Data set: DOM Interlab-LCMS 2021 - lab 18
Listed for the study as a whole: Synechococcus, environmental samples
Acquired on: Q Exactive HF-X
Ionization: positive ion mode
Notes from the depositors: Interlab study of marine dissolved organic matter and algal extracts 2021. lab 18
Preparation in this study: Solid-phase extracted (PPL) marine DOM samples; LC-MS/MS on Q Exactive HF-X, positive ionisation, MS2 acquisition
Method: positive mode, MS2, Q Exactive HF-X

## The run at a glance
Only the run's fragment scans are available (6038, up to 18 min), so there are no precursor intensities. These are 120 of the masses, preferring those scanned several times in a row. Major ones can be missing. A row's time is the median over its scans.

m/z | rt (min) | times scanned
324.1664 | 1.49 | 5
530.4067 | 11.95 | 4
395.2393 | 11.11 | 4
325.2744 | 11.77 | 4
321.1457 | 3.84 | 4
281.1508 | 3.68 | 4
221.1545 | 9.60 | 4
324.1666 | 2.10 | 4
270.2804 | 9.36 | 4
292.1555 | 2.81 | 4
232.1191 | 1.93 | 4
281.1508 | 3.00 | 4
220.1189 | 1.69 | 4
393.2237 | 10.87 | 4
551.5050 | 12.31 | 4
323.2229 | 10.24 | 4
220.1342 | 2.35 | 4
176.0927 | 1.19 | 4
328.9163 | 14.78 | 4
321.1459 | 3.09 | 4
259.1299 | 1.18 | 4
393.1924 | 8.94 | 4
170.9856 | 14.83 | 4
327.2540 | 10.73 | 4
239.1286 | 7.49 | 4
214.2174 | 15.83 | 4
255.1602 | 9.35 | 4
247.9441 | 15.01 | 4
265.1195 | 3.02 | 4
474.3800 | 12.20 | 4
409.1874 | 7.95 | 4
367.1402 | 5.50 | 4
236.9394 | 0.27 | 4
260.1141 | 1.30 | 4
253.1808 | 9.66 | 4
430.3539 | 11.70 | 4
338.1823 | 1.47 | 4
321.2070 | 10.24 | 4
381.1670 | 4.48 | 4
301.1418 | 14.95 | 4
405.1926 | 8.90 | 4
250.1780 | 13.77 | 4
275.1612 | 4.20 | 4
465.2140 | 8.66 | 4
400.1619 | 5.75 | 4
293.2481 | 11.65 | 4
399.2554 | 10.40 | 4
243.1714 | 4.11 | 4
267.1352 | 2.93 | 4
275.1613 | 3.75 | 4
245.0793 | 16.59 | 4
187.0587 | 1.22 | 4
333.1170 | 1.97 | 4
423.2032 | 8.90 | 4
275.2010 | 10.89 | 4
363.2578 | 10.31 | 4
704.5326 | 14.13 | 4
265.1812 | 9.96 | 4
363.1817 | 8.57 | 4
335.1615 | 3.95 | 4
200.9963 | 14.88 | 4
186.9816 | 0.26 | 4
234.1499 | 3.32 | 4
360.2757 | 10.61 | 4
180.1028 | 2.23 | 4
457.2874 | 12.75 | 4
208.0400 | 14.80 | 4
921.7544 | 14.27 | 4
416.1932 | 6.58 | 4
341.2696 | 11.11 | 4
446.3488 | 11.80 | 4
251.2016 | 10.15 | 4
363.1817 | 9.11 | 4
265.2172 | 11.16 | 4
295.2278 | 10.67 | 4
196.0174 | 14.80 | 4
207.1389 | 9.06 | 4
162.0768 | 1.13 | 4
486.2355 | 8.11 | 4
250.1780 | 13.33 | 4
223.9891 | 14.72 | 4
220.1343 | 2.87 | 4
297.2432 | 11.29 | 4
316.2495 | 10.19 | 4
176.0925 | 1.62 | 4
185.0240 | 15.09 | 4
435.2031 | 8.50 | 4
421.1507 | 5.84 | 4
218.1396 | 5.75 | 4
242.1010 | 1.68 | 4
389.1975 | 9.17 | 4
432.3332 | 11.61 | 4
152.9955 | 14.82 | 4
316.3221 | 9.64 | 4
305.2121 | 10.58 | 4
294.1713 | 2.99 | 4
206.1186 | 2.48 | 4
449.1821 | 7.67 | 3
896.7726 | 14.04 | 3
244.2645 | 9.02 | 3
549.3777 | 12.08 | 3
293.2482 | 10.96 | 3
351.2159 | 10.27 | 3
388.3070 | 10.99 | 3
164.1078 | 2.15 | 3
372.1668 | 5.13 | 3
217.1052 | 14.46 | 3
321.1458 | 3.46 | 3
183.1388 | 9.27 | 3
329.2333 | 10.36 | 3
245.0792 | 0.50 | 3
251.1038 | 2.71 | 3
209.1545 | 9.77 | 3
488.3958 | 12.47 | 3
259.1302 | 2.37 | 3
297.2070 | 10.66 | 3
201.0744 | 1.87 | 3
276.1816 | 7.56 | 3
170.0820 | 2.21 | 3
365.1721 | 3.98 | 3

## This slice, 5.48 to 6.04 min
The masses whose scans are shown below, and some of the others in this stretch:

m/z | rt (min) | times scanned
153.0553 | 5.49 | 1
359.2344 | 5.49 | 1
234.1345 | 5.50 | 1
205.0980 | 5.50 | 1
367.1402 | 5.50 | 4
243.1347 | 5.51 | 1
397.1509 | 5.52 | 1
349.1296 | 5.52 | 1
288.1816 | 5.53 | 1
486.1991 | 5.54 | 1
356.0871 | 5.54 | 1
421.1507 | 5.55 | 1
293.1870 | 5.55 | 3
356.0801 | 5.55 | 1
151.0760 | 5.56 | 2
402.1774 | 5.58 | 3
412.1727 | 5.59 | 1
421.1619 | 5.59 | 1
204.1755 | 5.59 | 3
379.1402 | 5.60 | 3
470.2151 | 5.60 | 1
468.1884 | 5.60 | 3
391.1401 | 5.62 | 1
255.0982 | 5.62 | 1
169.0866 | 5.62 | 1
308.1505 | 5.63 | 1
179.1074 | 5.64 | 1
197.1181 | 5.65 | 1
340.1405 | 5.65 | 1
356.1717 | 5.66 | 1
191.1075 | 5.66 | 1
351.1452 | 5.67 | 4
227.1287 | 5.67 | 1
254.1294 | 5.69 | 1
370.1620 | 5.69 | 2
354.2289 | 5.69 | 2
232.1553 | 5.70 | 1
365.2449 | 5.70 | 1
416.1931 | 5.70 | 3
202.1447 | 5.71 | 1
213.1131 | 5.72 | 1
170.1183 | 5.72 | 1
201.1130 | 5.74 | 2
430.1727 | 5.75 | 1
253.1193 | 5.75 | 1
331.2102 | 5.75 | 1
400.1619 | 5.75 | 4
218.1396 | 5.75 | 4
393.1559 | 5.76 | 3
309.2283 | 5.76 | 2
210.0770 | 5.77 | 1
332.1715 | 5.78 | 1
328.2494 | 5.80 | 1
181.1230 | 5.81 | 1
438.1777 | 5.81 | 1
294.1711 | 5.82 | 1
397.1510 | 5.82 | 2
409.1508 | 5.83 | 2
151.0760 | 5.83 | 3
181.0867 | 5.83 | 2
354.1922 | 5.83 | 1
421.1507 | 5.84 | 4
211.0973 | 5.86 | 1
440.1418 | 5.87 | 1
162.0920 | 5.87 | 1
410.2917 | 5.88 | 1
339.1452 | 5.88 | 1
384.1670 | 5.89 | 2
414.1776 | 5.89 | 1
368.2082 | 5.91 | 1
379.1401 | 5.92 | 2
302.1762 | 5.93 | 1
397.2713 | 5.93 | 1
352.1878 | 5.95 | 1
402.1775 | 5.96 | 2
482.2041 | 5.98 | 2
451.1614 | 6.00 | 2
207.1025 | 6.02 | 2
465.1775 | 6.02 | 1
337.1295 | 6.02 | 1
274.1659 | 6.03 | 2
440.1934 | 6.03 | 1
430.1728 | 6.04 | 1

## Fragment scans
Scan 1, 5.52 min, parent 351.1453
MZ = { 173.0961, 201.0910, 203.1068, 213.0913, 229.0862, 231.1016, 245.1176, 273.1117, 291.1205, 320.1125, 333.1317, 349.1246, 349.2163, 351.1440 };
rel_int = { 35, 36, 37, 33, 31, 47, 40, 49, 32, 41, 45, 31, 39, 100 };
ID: Ion C18H23O7+, likely [M+H]+ of C18H22O7; structure open. Confidence 0.93.
Annotated peaks: 173.0961 C12H13O+ | 201.0910 C13H13O2+ | 203.1068 C13H15O2+ | 213.0913 C14H13O2+ | 229.0862 C14H13O3+ | 231.1016 C14H15O3+ | 245.1176 C15H17O3+ | 273.1117 C16H17O4+ loss of C2H6O3 | 351.1440 precursor

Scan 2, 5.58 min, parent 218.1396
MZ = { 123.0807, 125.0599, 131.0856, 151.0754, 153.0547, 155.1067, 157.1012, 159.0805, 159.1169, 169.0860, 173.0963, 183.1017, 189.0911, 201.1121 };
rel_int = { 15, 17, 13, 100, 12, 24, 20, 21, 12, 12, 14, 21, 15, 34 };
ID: Ion formula C10H20NO4+; adduct and structure open. Confidence 0.99.
Annotated peaks: 123.0807 C8H11O+ | 125.0599 C7H9O2+ | 151.0754 C9H11O2+ | 155.1067 C9H15O2+ loss of CH5NO2 | 169.0860 C9H13O3+ | 183.1017 C10H15O3+ loss of H2O + NH3 | 201.1121 C10H17O4+ loss of NH3

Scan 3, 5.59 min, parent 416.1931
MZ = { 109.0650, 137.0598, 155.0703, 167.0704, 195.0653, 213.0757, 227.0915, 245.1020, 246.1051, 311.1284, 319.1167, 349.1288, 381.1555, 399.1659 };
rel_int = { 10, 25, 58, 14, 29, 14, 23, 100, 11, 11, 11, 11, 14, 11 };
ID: Ion C19H30NO9+, likely [M+NH4]+ of C19H26O9; structure open. Confidence 0.95.
Annotated peaks: 109.0650 C7H9O+ | 137.0598 C8H9O2+ | 155.0703 C8H11O3+ | 167.0704 C9H11O3+ | 195.0653 C10H11O4+ | 213.0757 C10H13O5+ | 227.0915 C11H15O5+ | 245.1020 C11H17O6+ | 319.1167 C17H19O6+ | 349.1288 C18H21O7+ | 381.1555 C19H25O8+ loss of H2O + NH3 | 399.1659 C19H27O9+ loss of NH3

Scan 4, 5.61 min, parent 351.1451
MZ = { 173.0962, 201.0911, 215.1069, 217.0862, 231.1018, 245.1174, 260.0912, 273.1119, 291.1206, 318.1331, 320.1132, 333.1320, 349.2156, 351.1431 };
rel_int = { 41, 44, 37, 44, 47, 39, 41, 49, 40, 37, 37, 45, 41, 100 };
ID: Ion formula C18H23O7+; adduct and structure open. Confidence 1.00.
Annotated peaks: 173.0962 C12H13O+ | 201.0911 C13H13O2+ | 215.1069 C14H15O2+ | 217.0862 C13H13O3+ | 231.1018 C14H15O3+ | 245.1174 C15H17O3+ | 260.0912 C11H16O7+• | 273.1119 C16H17O4+ loss of C2H6O3 | 333.1320 C18H21O6+ loss of H2O | 351.1431 precursor

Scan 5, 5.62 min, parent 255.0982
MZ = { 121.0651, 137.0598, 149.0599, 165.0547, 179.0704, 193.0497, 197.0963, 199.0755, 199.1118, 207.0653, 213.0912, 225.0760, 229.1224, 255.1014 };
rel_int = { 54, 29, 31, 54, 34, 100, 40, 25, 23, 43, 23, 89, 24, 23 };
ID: Best ion formula, uncertain: C11H15N2O5+.

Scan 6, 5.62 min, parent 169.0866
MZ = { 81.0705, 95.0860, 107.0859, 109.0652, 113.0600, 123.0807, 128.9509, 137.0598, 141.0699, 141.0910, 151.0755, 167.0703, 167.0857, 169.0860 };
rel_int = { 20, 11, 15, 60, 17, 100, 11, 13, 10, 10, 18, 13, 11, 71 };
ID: Ion formula C9H13O3+; adduct and structure open. Confidence 1.00.
Annotated peaks: 81.0705 C6H9+ loss of C3H4O3 | 95.0860 C7H11+ loss of C2H2O3 | 107.0859 C8H11+ loss of CH2O3 | 109.0652 C7H9O+ loss of C2H4O2 | 113.0600 C6H9O2+ loss of C3H4O | 123.0807 C8H11O+ loss of CH2O2 | 137.0598 C8H9O2+ loss of CH4O | 141.0910 C8H13O2+ loss of CO | 151.0755 C9H11O2+ loss of H2O | 169.0860 precursor

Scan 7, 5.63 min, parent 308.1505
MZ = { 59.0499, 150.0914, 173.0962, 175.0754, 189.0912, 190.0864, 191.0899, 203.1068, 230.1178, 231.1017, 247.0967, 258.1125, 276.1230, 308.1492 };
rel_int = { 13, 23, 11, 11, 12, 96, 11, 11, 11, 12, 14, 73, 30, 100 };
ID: Ion formula C16H22NO5+; adduct and structure open. Confidence 1.00.
Annotated peaks: 59.0499 C3H7O+ | 150.0914 C9H12NO+ | 173.0962 C12H13O+ | 175.0754 C11H11O2+ | 189.0912 C12H13O2+ | 190.0864 C11H12NO2+ | 203.1068 C13H15O2+ | 230.1178 C14H16NO2+ loss of C2H6O3 | 231.1017 C14H15O3+ loss of C2H7NO2 | 247.0967 C14H15O4+ loss of C2H7NO | 258.1125 C15H16NO3+ | 276.1230 C15H18NO4+ loss of CH4O | 308.1492 precursor

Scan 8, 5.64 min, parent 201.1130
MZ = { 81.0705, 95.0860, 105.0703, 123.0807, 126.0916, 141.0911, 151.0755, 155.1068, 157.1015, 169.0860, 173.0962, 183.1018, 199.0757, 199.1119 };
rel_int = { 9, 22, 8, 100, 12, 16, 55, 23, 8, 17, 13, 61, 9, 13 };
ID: Ion formula C10H17O4+; adduct and structure open. Confidence 1.00.
Annotated peaks: 81.0705 C6H9+ | 95.0860 C7H11+ | 105.0703 C8H9+ | 123.0807 C8H11O+ loss of C2H6O3 | 141.0911 C8H13O2+ loss of C2H4O2 | 151.0755 C9H11O2+ | 155.1068 C9H15O2+ loss of CH2O2 | 169.0860 C9H13O3+ loss of CH4O | 183.1018 C10H15O3+ loss of H2O

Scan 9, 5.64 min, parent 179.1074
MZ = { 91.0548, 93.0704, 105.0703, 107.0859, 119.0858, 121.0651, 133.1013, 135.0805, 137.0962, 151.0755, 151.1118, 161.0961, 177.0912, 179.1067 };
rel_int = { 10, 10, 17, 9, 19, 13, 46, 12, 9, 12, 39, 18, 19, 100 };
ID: The ion is best explained as C11H15O2+.
Annotated peaks: 91.0548 C7H7+ loss of C4H8O2 | 93.0704 C7H9+ loss of C4H6O2 | 105.0703 C8H9+ loss of C3H6O2 | 107.0859 C8H11+ loss of C3H4O2 | 119.0858 C9H11+ loss of C2H4O2 | 121.0651 C8H9O+ loss of C3H6O | 133.1013 C10H13+ loss of CH2O2 | 135.0805 C9H11O+ loss of C2H4O | 137.0962 C9H13O+ loss of C2H2O | 151.0755 C9H11O2+ loss of C2H4 | 151.1118 C10H15O+ loss of CO | 161.0961 C11H13O+ loss of H2O | 179.1067 precursor

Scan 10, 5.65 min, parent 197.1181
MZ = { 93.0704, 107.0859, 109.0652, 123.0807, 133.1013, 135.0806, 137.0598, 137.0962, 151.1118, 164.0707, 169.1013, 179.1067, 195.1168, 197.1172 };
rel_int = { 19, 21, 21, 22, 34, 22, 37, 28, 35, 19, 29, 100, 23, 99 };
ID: Ion formula C11H17O3+; adduct and structure open. Confidence 1.00.
Annotated peaks: 93.0704 C7H9+ | 107.0859 C8H11+ loss of C3H6O3 | 109.0652 C7H9O+ loss of C4H8O2 | 123.0807 C8H11O+ loss of C3H6O2 | 133.1013 C10H13+ loss of CH2O2 + H2O | 135.0806 C9H11O+ loss of C2H6O2 | 137.0598 C8H9O2+ loss of C3H8O | 137.0962 C9H13O+ loss of C2H4O2 | 151.1118 C10H15O+ loss of CH2O2 | 179.1067 C11H15O2+ loss of H2O | 197.1172 precursor

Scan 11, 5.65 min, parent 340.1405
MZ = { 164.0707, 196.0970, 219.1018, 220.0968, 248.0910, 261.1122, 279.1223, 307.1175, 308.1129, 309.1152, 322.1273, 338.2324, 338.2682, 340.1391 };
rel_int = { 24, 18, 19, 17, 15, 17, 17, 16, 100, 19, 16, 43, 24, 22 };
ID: Best ion formula, uncertain: C16H22NO7+. Confidence 0.81.
Annotated peaks: 164.0707 C9H10NO2+ | 196.0970 C10H14NO3+ | 219.1018 C13H15O3+ | 220.0968 C12H14NO3+ | 248.0910 C13H14NO4+ loss of C3H8O3 | 261.1122 C15H17O4+ loss of CH5NO3 | 279.1223 C15H19O5+ loss of CH3NO2 | 308.1129 C15H18NO6+ loss of CH4O | 322.1273 C16H20NO6+ loss of H2O | 340.1391 precursor

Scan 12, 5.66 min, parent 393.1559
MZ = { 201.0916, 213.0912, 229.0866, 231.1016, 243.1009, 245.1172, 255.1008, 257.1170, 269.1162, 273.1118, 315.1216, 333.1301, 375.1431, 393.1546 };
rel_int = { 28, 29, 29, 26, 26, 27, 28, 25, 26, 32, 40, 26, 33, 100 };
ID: Ion formula C20H25O8+; adduct and structure open. Confidence 0.92.
Annotated peaks: 201.0916 C13H13O2+ | 213.0912 C14H13O2+ | 229.0866 C14H13O3+ | 231.1016 C14H15O3+ | 243.1009 C15H15O3+ | 245.1172 C15H17O3+ | 255.1008 C16H15O3+ | 257.1170 C16H17O3+ | 269.1162 C17H17O3+ | 273.1118 C16H17O4+ | 315.1216 C18H19O5+ loss of C2H6O3 | 375.1431 C20H23O7+ loss of H2O | 393.1546 precursor

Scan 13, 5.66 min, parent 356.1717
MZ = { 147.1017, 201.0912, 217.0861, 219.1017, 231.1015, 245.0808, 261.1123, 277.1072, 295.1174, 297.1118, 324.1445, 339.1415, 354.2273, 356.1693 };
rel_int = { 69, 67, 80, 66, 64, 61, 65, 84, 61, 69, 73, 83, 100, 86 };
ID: Best ion formula, uncertain: C17H26NO7+. Confidence 0.59.
Annotated peaks: 147.1017 C7H15O3+ | 219.1017 C13H15O3+ | 231.1015 C14H15O3+ | 245.0808 C14H13O4+ | 261.1123 C15H17O4+ | 277.1072 C15H17O5+ | 295.1174 C15H19O6+ loss of C2H7NO | 324.1445 C16H22NO6+ loss of CH4O | 356.1693 precursor

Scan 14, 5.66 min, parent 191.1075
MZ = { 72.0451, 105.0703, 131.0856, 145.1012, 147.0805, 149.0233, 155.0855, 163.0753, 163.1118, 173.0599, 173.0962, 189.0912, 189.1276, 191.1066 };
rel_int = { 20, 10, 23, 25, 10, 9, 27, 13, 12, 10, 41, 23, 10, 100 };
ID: Ion formula C12H15O2+; adduct and structure open. Confidence 1.00.
Annotated peaks: 105.0703 C8H9+ loss of C4H6O2 | 131.0856 C10H11+ loss of C2H4O2 | 145.1012 C11H13+ loss of CH2O2 | 147.0805 C10H11O+ loss of C2H4O | 155.0855 C12H11+ loss of 2 H2O | 163.0753 C10H11O2+ loss of C2H4 | 163.1118 C11H15O+ loss of CO | 173.0962 C12H13O+ loss of H2O | 191.1066 precursor

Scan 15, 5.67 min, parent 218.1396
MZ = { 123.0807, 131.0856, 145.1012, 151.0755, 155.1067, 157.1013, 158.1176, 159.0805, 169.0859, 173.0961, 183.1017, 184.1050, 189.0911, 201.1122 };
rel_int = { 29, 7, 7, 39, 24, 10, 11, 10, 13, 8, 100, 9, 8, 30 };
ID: Ion C10H20NO4+, likely [M+NH4]+ of C10H16O4; structure open. Confidence 0.95.
Ranked candidates for C10H16O4 [M+NH4]+: 0.10 methyl 5-(5-oxooxolan-2-yl)pentanoate, COC(=O)CCCCC1CCC(=O)O1 | 0.90 something else
Annotated peaks: 123.0807 C8H11O+ | 151.0755 C9H11O2+ | 155.1067 C9H15O2+ loss of CH5NO2 | 158.1176 C8H16NO2+ loss of C2H4O2 | 169.0859 C9H13O3+ | 183.1017 C10H15O3+ loss of H2O + NH3 | 201.1122 C10H17O4+ loss of NH3

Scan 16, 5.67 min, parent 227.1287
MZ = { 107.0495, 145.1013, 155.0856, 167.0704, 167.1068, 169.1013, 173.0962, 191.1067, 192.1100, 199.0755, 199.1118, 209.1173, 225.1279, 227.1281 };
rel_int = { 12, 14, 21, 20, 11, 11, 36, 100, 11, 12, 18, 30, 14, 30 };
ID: Ion formula C12H19O4+; adduct and structure open. Confidence 0.99.
Annotated peaks: 107.0495 C7H7O+ | 145.1013 C11H13+ | 155.0856 C12H11+ | 167.0704 C9H11O3+ loss of C3H8O | 167.1068 C10H15O2+ loss of C2H4O2 | 173.0962 C12H13O+ loss of 3 H2O | 191.1067 C12H15O2+ loss of 2 H2O | 209.1173 C12H17O3+ loss of H2O | 227.1281 precursor

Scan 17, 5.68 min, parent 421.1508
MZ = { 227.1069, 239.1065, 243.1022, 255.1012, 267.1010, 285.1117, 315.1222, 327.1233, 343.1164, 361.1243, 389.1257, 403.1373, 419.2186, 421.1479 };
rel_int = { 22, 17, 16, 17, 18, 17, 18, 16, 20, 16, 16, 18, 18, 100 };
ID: Ion C21H25O9+, likely [M+H]+ of C21H24O9; structure open. Confidence 0.83.
Ranked candidates for C21H24O9 [M+H]+: 0.13 Wortmannine C, COCC1OC(=O)C2C(O)OC(=O)C23C(=O)C2=C(C(O)CC4(C)C(=O)CCC24)C13C | 0.87 something else
Annotated peaks: 227.1069 C15H15O2+ | 239.1065 C16H15O2+ | 243.1022 C15H15O3+ | 255.1012 C16H15O3+ | 267.1010 C17H15O3+ | 285.1117 C17H17O4+ | 315.1222 C18H19O5+ | 327.1233 C19H19O5+ loss of C2H6O4 | 343.1164 C19H19O6+ loss of C2H6O3 | 389.1257 C20H21O8+ loss of CH4O | 403.1373 C21H23O8+ loss of H2O | 421.1479 precursor

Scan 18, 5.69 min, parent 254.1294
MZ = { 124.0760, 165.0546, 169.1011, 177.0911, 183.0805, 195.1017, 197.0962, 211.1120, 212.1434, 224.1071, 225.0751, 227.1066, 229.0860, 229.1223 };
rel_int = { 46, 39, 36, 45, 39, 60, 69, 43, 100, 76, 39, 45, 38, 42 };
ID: Small ions: 169.1011 C13H13+. Formula: undetermined. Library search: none.

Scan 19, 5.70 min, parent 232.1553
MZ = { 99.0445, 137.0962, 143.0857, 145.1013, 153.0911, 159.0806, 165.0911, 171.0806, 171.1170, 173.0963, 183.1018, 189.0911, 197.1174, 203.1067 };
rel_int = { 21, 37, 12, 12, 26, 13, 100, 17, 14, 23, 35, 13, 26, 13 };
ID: Ion C11H22NO4+, likely [M+NH4]+ of C11H18O4; structure open. Confidence 0.99.
Annotated peaks: 99.0445 C5H7O2+ | 137.0962 C9H13O+ | 143.0857 C11H11+ | 153.0911 C9H13O2+ | 165.0911 C10H13O2+ | 183.1018 C10H15O3+ | 197.1174 C11H17O3+ loss of H2O + NH3

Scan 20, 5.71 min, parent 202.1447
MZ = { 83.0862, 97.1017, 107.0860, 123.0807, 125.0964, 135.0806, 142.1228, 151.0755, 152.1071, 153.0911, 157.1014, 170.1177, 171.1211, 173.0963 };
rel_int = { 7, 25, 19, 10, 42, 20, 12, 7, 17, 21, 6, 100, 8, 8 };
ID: Ion C10H20NO3+, likely [M+H]+ of C10H19NO3; structure open. Confidence 0.96. Class: Fatty Acyls.
Ranked candidates for C10H19NO3 [M+H]+: 0.42 methyl 9-amino-9-oxononanoate, COC(=O)CCCCCCCC(N)=O | 0.03 10-amino-10-oxodecanoic acid, NC(=O)CCCCCCCCC(=O)O | 0.03 8-amino-3,6-dimethyl-8-oxooctanoic acid, CC(CCC(C)CC(=O)O)CC(N)=O | 0.52 something else
Annotated peaks: 83.0862 C6H11+ | 97.1017 C7H13+ | 107.0860 C8H11+ | 123.0807 C8H11O+ | 125.0964 C8H13O+ loss of C2H7NO2 | 135.0806 C9H11O+ | 142.1228 C8H16NO+ loss of C2H4O2 | 152.1071 C9H14NO+ | 153.0911 C9H13O2+ | 170.1177 C9H16NO2+ loss of CH4O

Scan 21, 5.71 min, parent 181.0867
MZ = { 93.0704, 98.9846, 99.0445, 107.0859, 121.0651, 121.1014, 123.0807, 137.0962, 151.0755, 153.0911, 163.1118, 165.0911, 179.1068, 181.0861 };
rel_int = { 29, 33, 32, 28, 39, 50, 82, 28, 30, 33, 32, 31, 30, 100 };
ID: Precursor ion composition C10H13O3+; no structure assigned.
Annotated peaks: 93.0704 C7H9+ loss of C3H4O3 | 99.0445 C5H7O2+ loss of C5H6O | 107.0859 C8H11+ loss of C2H2O3 | 121.0651 C8H9O+ loss of C2H4O2 | 123.0807 C8H11O+ loss of C2H2O2 | 137.0962 C9H13O+ loss of CO2 | 151.0755 C9H11O2+ loss of CH2O | 153.0911 C9H13O2+ loss of CO | 181.0861 precursor

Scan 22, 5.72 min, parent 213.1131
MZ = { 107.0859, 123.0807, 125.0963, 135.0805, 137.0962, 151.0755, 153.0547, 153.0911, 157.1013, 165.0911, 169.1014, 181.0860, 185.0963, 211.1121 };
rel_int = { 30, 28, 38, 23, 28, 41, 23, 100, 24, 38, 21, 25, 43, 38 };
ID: Best ion formula, uncertain: C11H17O4+. Confidence 0.88.
Ranked candidates for C11H16O4 [M+H]+: 0.19 1-O-Methyljatamanin D, C=C1C2OC(OC)C3C1CC(O)C3(C)O2 | 0.05 methyl 2,3,5-trimethyl-4,6-dioxocyclohexane-1-carboxylate, COC(=O)C1C(=O)C(C)C(=O)C(C)C1C | 0.76 something else
Annotated peaks: 107.0859 C8H11+ | 123.0807 C8H11O+ loss of C3H6O3 | 125.0963 C8H13O+ loss of C3H4O3 | 135.0805 C9H11O+ loss of C2H6O3 | 137.0962 C9H13O+ loss of C2H4O3 | 151.0755 C9H11O2+ loss of C2H6O2 | 153.0547 C8H9O3+ loss of C3H8O | 153.0911 C9H13O2+ loss of C2H4O2 | 165.0911 C10H13O2+ loss of CH4O2 | 181.0860 C10H13O3+ loss of CH4O

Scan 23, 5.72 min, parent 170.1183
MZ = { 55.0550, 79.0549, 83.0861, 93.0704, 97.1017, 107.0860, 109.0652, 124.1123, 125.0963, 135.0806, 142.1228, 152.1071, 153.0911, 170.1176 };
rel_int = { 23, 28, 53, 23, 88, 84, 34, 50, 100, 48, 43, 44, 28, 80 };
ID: Ion formula C9H16NO2+; adduct and structure open. Possibly formed in the source. Confidence 1.00.
Annotated peaks: 55.0550 C4H7+ | 79.0549 C6H7+ loss of C3H9NO2 | 83.0861 C6H11+ loss of C3H5NO2 | 93.0704 C7H9+ loss of C2H7NO2 | 97.1017 C7H13+ loss of C2H3NO2 | 107.0860 C8H11+ loss of CH5NO2 | 109.0652 C7H9O+ loss of C2H7NO | 124.1123 C8H14N+ loss of CH2O2 | 125.0963 C8H13O+ loss of CH3NO | 135.0806 C9H11O+ loss of H2O + NH3 | 142.1228 C8H16NO+ loss of CO | 152.1071 C9H14NO+ loss of H2O | 153.0911 C9H13O2+ loss of NH3 | 170.1176 precursor

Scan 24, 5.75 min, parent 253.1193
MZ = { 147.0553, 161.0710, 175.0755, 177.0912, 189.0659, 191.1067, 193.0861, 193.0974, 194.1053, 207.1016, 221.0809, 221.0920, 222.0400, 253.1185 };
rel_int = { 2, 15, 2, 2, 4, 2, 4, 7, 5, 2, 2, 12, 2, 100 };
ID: Ion C12H17N2O4+, likely [M+H]+ of C12H16N2O4; structure open. Confidence 0.90.
Ranked candidates for C12H16N2O4 [M+H]+: 0.10 methyl 3-[5-(3-methoxy-3-oxopropyl)pyrazin-2-yl]propanoate, COC(=O)CCc1cnc(CCC(=O)OC)cn1 | 0.90 something else
Annotated peaks: 147.0553 C8H7N2O+ | 161.0710 C9H9N2O+ loss of C3H8O3 | 175.0755 C11H11O2+ loss of CH6N2O2 | 177.0912 C11H13O2+ loss of CH4N2O2 | 189.0659 C10H9N2O2+ | 193.0861 C11H13O3+ loss of CH4N2O | 193.0974 C10H13N2O2+ loss of C2H4O2 | 194.1053 C10H14N2O2+• | 221.0920 C11H13N2O3+ loss of CH4O | 253.1185 precursor

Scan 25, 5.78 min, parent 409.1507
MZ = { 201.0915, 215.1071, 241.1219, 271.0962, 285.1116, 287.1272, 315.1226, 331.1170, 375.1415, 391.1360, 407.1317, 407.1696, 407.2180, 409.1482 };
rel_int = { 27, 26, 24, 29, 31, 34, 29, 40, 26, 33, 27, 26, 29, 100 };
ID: Ion C20H25O9+, likely [M+H]+ of C20H24O9; structure open. Confidence 0.94.
Annotated peaks: 201.0915 C13H13O2+ | 215.1071 C14H15O2+ | 241.1219 C16H17O2+ | 271.0962 C16H15O4+ | 285.1116 C17H17O4+ | 287.1272 C17H19O4+ | 315.1226 C18H19O5+ loss of C2H6O4 | 331.1170 C18H19O6+ loss of C2H6O3 | 409.1482 precursor

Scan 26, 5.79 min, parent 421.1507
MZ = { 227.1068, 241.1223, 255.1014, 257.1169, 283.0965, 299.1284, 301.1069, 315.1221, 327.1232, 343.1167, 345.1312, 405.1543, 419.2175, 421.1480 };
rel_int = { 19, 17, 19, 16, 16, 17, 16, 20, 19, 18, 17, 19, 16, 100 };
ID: Ion C21H25O9+, likely [M+H]+ of C21H24O9; structure open. Confidence 0.83.
Annotated peaks: 227.1068 C15H15O2+ | 241.1223 C16H17O2+ | 255.1014 C16H15O3+ | 257.1169 C16H17O3+ | 283.0965 C17H15O4+ | 299.1284 C18H19O4+ | 301.1069 C17H17O5+ | 315.1221 C18H19O5+ | 327.1232 C19H19O5+ loss of C2H6O4 | 343.1167 C19H19O6+ loss of C2H6O3 | 421.1480 precursor

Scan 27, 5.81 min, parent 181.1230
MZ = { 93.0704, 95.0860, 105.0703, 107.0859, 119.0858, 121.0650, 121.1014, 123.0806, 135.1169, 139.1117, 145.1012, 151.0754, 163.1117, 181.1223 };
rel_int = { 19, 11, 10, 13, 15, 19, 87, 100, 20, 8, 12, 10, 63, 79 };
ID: Ion formula C11H17O2+; adduct and structure open. Confidence 1.00.
Annotated peaks: 93.0704 C7H9+ loss of C4H8O2 | 95.0860 C7H11+ loss of C4H6O2 | 105.0703 C8H9+ loss of C3H8O2 | 107.0859 C8H11+ loss of C3H6O2 | 119.0858 C9H11+ loss of C2H6O2 | 121.0650 C8H9O+ loss of C3H8O | 121.1014 C9H13+ loss of C2H4O2 | 123.0806 C8H11O+ loss of C3H6O | 135.1169 C10H15+ loss of CH2O2 | 139.1117 C9H15O+ loss of C2H2O | 145.1012 C11H13+ loss of 2 H2O | 151.0754 C9H11O2+ loss of C2H6 | 163.1117 C11H15O+ loss of H2O | 181.1223 precursor

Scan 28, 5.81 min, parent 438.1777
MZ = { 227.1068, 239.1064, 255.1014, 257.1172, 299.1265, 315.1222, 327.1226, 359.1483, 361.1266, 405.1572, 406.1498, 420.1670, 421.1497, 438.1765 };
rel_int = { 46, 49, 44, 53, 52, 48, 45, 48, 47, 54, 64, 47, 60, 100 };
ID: Elutes with scan 17, and the two masses fit one molecule, C21H24O9, as [M+H]+ there and [M+NH4]+ here. That would make the ion C21H28NO9+.
Annotated peaks: 227.1068 C15H15O2+ | 239.1064 C16H15O2+ | 255.1014 C16H15O3+ | 257.1172 C16H17O3+ | 315.1222 C18H19O5+ | 327.1226 C19H19O5+ | 359.1483 C20H23O6+ loss of CH5NO3 | 406.1498 C20H24NO8+ loss of CH4O | 420.1670 C21H26NO8+ loss of H2O | 421.1497 C21H25O9+ loss of NH3 | 438.1765 precursor

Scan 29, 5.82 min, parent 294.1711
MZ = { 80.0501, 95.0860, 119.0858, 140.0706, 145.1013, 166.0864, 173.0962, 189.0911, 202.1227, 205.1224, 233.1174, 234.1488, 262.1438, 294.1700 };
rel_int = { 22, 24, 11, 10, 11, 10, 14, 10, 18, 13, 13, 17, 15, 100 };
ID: Ion formula C16H24NO4+; adduct and structure open. Confidence 0.99.
Annotated peaks: 80.0501 C5H6N+ | 95.0860 C7H11+ | 119.0858 C9H11+ | 140.0706 C7H10NO2+ | 145.1013 C11H13+ | 166.0864 C9H12NO2+ | 173.0962 C12H13O+ | 189.0911 C12H13O2+ | 202.1227 C13H16NO+ loss of C3H8O3 | 205.1224 C13H17O2+ loss of C3H7NO2 | 233.1174 C14H17O3+ loss of C2H7NO | 234.1488 C14H20NO2+ loss of C2H4O2 | 262.1438 C15H20NO3+ loss of CH4O | 294.1700 precursor

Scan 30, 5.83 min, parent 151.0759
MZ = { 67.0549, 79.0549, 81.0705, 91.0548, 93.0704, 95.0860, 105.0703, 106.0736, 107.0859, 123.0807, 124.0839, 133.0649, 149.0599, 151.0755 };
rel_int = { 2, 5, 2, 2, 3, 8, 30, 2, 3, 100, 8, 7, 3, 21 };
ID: Ion formula C9H11O2+; adduct and structure open. Confidence 1.00.
Annotated peaks: 79.0549 C6H7+ loss of C3H4O2 | 95.0860 C7H11+ loss of C2O2 | 105.0703 C8H9+ loss of CH2O2 | 123.0807 C8H11O+ loss of CO | 133.0649 C9H9O+ loss of H2O | 151.0755 precursor

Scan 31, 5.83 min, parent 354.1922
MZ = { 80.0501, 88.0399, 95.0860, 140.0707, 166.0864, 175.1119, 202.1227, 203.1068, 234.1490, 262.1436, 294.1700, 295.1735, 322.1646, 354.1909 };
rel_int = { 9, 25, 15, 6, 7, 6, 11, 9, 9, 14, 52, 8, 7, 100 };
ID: Ion C18H28NO6+, likely [M+H]+ of C18H27NO6; structure open. Confidence 0.97.
Ranked candidates for C18H27NO6 [M+H]+: 0.14 COC(=O)CC1C(C(C)=CC=CC(C)C(=O)OC)CNC1C(=O)OC (in silico) | 0.86 something else
Annotated peaks: 80.0501 C5H6N+ | 88.0399 C3H6NO2+ | 95.0860 C7H11+ | 140.0707 C7H10NO2+ | 166.0864 C9H12NO2+ | 175.1119 C12H15O+ | 202.1227 C13H16NO+ | 203.1068 C13H15O2+ | 234.1490 C14H20NO2+ | 262.1436 C15H20NO3+ loss of C3H8O3 | 294.1700 C16H24NO4+ loss of C2H4O2 | 322.1646 C17H24NO5+ loss of CH4O | 354.1909 precursor

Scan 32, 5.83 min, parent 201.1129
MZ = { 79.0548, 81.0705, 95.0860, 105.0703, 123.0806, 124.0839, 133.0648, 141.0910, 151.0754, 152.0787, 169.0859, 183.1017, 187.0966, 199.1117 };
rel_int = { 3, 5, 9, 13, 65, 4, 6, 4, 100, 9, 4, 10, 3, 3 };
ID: Appears at about the same time as scan 15, and together they fit one molecule, C10H16O4, as [M+NH4]+ there and [M+H]+ here. The ion is then C10H17O4+.
Annotated peaks: 81.0705 C6H9+ | 95.0860 C7H11+ | 105.0703 C8H9+ | 123.0806 C8H11O+ loss of C2H6O3 | 133.0648 C9H9O+ | 151.0754 C9H11O2+ | 169.0859 C9H13O3+ loss of CH4O | 183.1017 C10H15O3+ loss of H2O

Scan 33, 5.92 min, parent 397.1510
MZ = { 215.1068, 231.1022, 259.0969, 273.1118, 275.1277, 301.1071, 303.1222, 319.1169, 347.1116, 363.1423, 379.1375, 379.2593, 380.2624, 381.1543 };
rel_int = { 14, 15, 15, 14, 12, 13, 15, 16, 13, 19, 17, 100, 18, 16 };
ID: Ion C19H25O9+, likely [M+H]+ of C19H24O9; structure open. Confidence 0.81.
Annotated peaks: 215.1068 C14H15O2+ | 231.1022 C14H15O3+ | 259.0969 C15H15O4+ | 273.1118 C16H17O4+ | 275.1277 C16H19O4+ | 301.1071 C17H17O5+ | 303.1222 C17H19O5+ loss of C2H6O4 | 319.1169 C17H19O6+ loss of C2H6O3 | 347.1116 C18H19O7+ | 379.1375 C19H23O8+ loss of H2O

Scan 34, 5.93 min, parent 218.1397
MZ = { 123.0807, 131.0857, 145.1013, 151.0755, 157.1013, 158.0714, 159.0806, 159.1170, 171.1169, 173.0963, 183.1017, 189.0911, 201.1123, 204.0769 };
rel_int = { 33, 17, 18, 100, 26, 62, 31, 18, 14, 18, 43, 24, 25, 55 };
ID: Ion formula C10H20NO4+; adduct and structure open.

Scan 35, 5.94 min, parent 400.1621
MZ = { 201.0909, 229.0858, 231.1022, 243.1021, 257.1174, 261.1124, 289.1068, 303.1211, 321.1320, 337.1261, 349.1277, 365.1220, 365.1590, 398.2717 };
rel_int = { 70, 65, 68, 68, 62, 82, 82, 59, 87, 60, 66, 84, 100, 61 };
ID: Best ion formula, uncertain: C18H26NO9+. Confidence 0.69.
Annotated peaks: 201.0909 C13H13O2+ | 231.1022 C14H15O3+ | 243.1021 C15H15O3+ | 257.1174 C16H17O3+ | 261.1124 C15H17O4+ | 289.1068 C16H17O5+ | 365.1220 C18H21O8+ loss of H2O + NH3

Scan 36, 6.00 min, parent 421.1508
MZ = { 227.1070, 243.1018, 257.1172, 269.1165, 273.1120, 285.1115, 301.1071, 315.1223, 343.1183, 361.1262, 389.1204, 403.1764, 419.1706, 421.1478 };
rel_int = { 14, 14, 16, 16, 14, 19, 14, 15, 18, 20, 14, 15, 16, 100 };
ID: Ion C21H25O9+, likely [M+H]+ of C21H24O9; structure open. Confidence 0.70.
Annotated peaks: 227.1070 C15H15O2+ | 243.1018 C15H15O3+ | 257.1172 C16H17O3+ | 269.1165 C17H17O3+ | 273.1120 C16H17O4+ | 285.1115 C17H17O4+ | 301.1071 C17H17O5+ | 315.1223 C18H19O5+ | 343.1183 C19H19O6+ loss of C2H6O3 | 421.1478 precursor

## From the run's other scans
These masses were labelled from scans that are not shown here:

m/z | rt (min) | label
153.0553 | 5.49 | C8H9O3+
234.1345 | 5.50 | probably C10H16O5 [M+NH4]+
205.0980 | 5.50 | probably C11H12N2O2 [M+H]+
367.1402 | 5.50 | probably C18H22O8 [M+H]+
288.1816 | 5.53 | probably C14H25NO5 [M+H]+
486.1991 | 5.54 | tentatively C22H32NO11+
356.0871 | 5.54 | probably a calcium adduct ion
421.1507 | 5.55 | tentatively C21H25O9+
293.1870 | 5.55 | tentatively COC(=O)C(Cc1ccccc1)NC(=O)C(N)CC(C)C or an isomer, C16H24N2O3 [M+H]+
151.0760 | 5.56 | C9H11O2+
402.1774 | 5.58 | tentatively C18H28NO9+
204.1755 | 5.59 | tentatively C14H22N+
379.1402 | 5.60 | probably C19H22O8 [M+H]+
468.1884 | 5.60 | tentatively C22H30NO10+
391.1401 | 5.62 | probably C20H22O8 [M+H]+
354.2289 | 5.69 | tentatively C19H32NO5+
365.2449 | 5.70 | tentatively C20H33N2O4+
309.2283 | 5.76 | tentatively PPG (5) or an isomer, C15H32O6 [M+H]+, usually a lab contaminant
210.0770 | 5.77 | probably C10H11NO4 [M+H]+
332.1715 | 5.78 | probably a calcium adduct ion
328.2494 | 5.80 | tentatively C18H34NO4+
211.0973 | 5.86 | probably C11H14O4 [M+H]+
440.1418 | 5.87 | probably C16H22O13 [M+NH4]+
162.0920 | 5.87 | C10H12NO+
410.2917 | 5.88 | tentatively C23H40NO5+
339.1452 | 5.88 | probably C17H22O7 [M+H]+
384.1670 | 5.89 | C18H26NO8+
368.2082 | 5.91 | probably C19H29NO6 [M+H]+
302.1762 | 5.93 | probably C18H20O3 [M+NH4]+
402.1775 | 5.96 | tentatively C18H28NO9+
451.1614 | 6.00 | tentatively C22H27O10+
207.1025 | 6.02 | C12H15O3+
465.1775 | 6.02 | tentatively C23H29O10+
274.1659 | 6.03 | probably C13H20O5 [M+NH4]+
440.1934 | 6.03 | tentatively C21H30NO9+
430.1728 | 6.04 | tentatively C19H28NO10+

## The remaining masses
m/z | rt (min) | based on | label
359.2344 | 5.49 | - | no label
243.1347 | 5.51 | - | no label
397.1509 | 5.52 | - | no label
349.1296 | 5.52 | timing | probably [M+H-H2O]+ of the molecule that gives 367.1402 (C18H22O8)
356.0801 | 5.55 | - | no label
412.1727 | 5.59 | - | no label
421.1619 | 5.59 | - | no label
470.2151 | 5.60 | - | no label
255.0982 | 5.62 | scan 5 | tentatively C11H15N2O5+
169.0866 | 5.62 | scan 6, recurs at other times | C9H13O3+ (perhaps background, or a peak's tail)
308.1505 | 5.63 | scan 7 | C16H22NO5+
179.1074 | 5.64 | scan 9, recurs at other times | C11H15O2+ (perhaps background, or a peak's tail)
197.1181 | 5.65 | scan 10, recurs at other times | C11H17O3+ (perhaps background, or a peak's tail)
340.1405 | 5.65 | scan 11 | tentatively C16H22NO7+
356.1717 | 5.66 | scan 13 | tentatively C17H26NO7+
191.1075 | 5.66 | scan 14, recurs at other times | C12H15O2+ (perhaps background, or a peak's tail)
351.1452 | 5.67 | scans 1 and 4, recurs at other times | probably C18H22O7 [M+H]+ (perhaps background, or a peak's tail)
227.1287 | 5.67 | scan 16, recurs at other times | C12H19O4+ (perhaps background, or a peak's tail)
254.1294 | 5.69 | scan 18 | no label
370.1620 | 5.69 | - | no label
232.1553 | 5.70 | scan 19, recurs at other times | probably C11H18O4 [M+NH4]+ (perhaps background, or a peak's tail)
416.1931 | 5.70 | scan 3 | probably C19H26O9 [M+NH4]+
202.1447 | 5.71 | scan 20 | probably C10H19NO3 [M+H]+
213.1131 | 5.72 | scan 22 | tentatively C11H17O4+
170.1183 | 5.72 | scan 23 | C9H16NO2+
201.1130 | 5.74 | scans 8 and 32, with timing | probably [M+H]+ of the molecule that gives 218.1396 (C10H16O4)
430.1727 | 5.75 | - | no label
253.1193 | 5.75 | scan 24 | probably C12H16N2O4 [M+H]+
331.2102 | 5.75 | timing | probably [M+Na]+ of the molecule that gives 309.2283 (tentatively PPG (5) or an isomer), usually a lab contaminant
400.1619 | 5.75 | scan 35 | tentatively C18H26NO9+
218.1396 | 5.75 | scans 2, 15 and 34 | probably C10H16O4 [M+NH4]+
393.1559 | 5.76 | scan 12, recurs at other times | C20H25O8+ (perhaps background, or a peak's tail)
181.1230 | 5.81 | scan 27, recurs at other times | C11H17O2+ (perhaps background, or a peak's tail)
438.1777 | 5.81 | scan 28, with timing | probably [M+NH4]+ of the molecule that gives 421.1507 (C21H24O9)
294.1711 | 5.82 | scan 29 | C16H24NO4+
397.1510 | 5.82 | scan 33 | probably C19H24O9 [M+H]+
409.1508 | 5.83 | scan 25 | probably C20H24O9 [M+H]+
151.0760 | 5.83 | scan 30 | C9H11O2+
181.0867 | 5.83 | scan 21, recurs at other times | C10H13O3+ (perhaps background, or a peak's tail)
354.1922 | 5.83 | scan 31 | probably C18H27NO6 [M+H]+
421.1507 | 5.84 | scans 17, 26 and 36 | probably C21H24O9 [M+H]+
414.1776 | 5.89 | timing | probably [M+NH4]+ of the molecule that gives 397.1510 (C19H24O9)
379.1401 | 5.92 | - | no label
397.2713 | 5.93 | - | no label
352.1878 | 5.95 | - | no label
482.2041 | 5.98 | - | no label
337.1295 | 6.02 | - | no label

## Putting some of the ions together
- At 5.50 min, 2 masses probably come from one molecule, C18H22O8: 367.1402 [M+H]+ and 349.1296 [M+H-H2O]+.
- At 5.75 min, 2 masses probably come from one molecule, C10H16O4: 218.1396 [M+NH4]+ and 201.1130 [M+H]+.
- At 5.76 min, 2 masses probably come from one molecule, tentatively PPG (5) or an isomer (C15H32O6), usually a lab contaminant: 309.2283 [M+H]+ and 331.2102 [M+Na]+.
- At 5.82 min, 2 masses probably come from one molecule, C19H24O9: 397.1510 [M+H]+ and 414.1776 [M+NH4]+.
- At 5.84 min, 2 masses probably come from one molecule, C21H24O9: 421.1507 [M+H]+ and 438.1777 [M+NH4]+.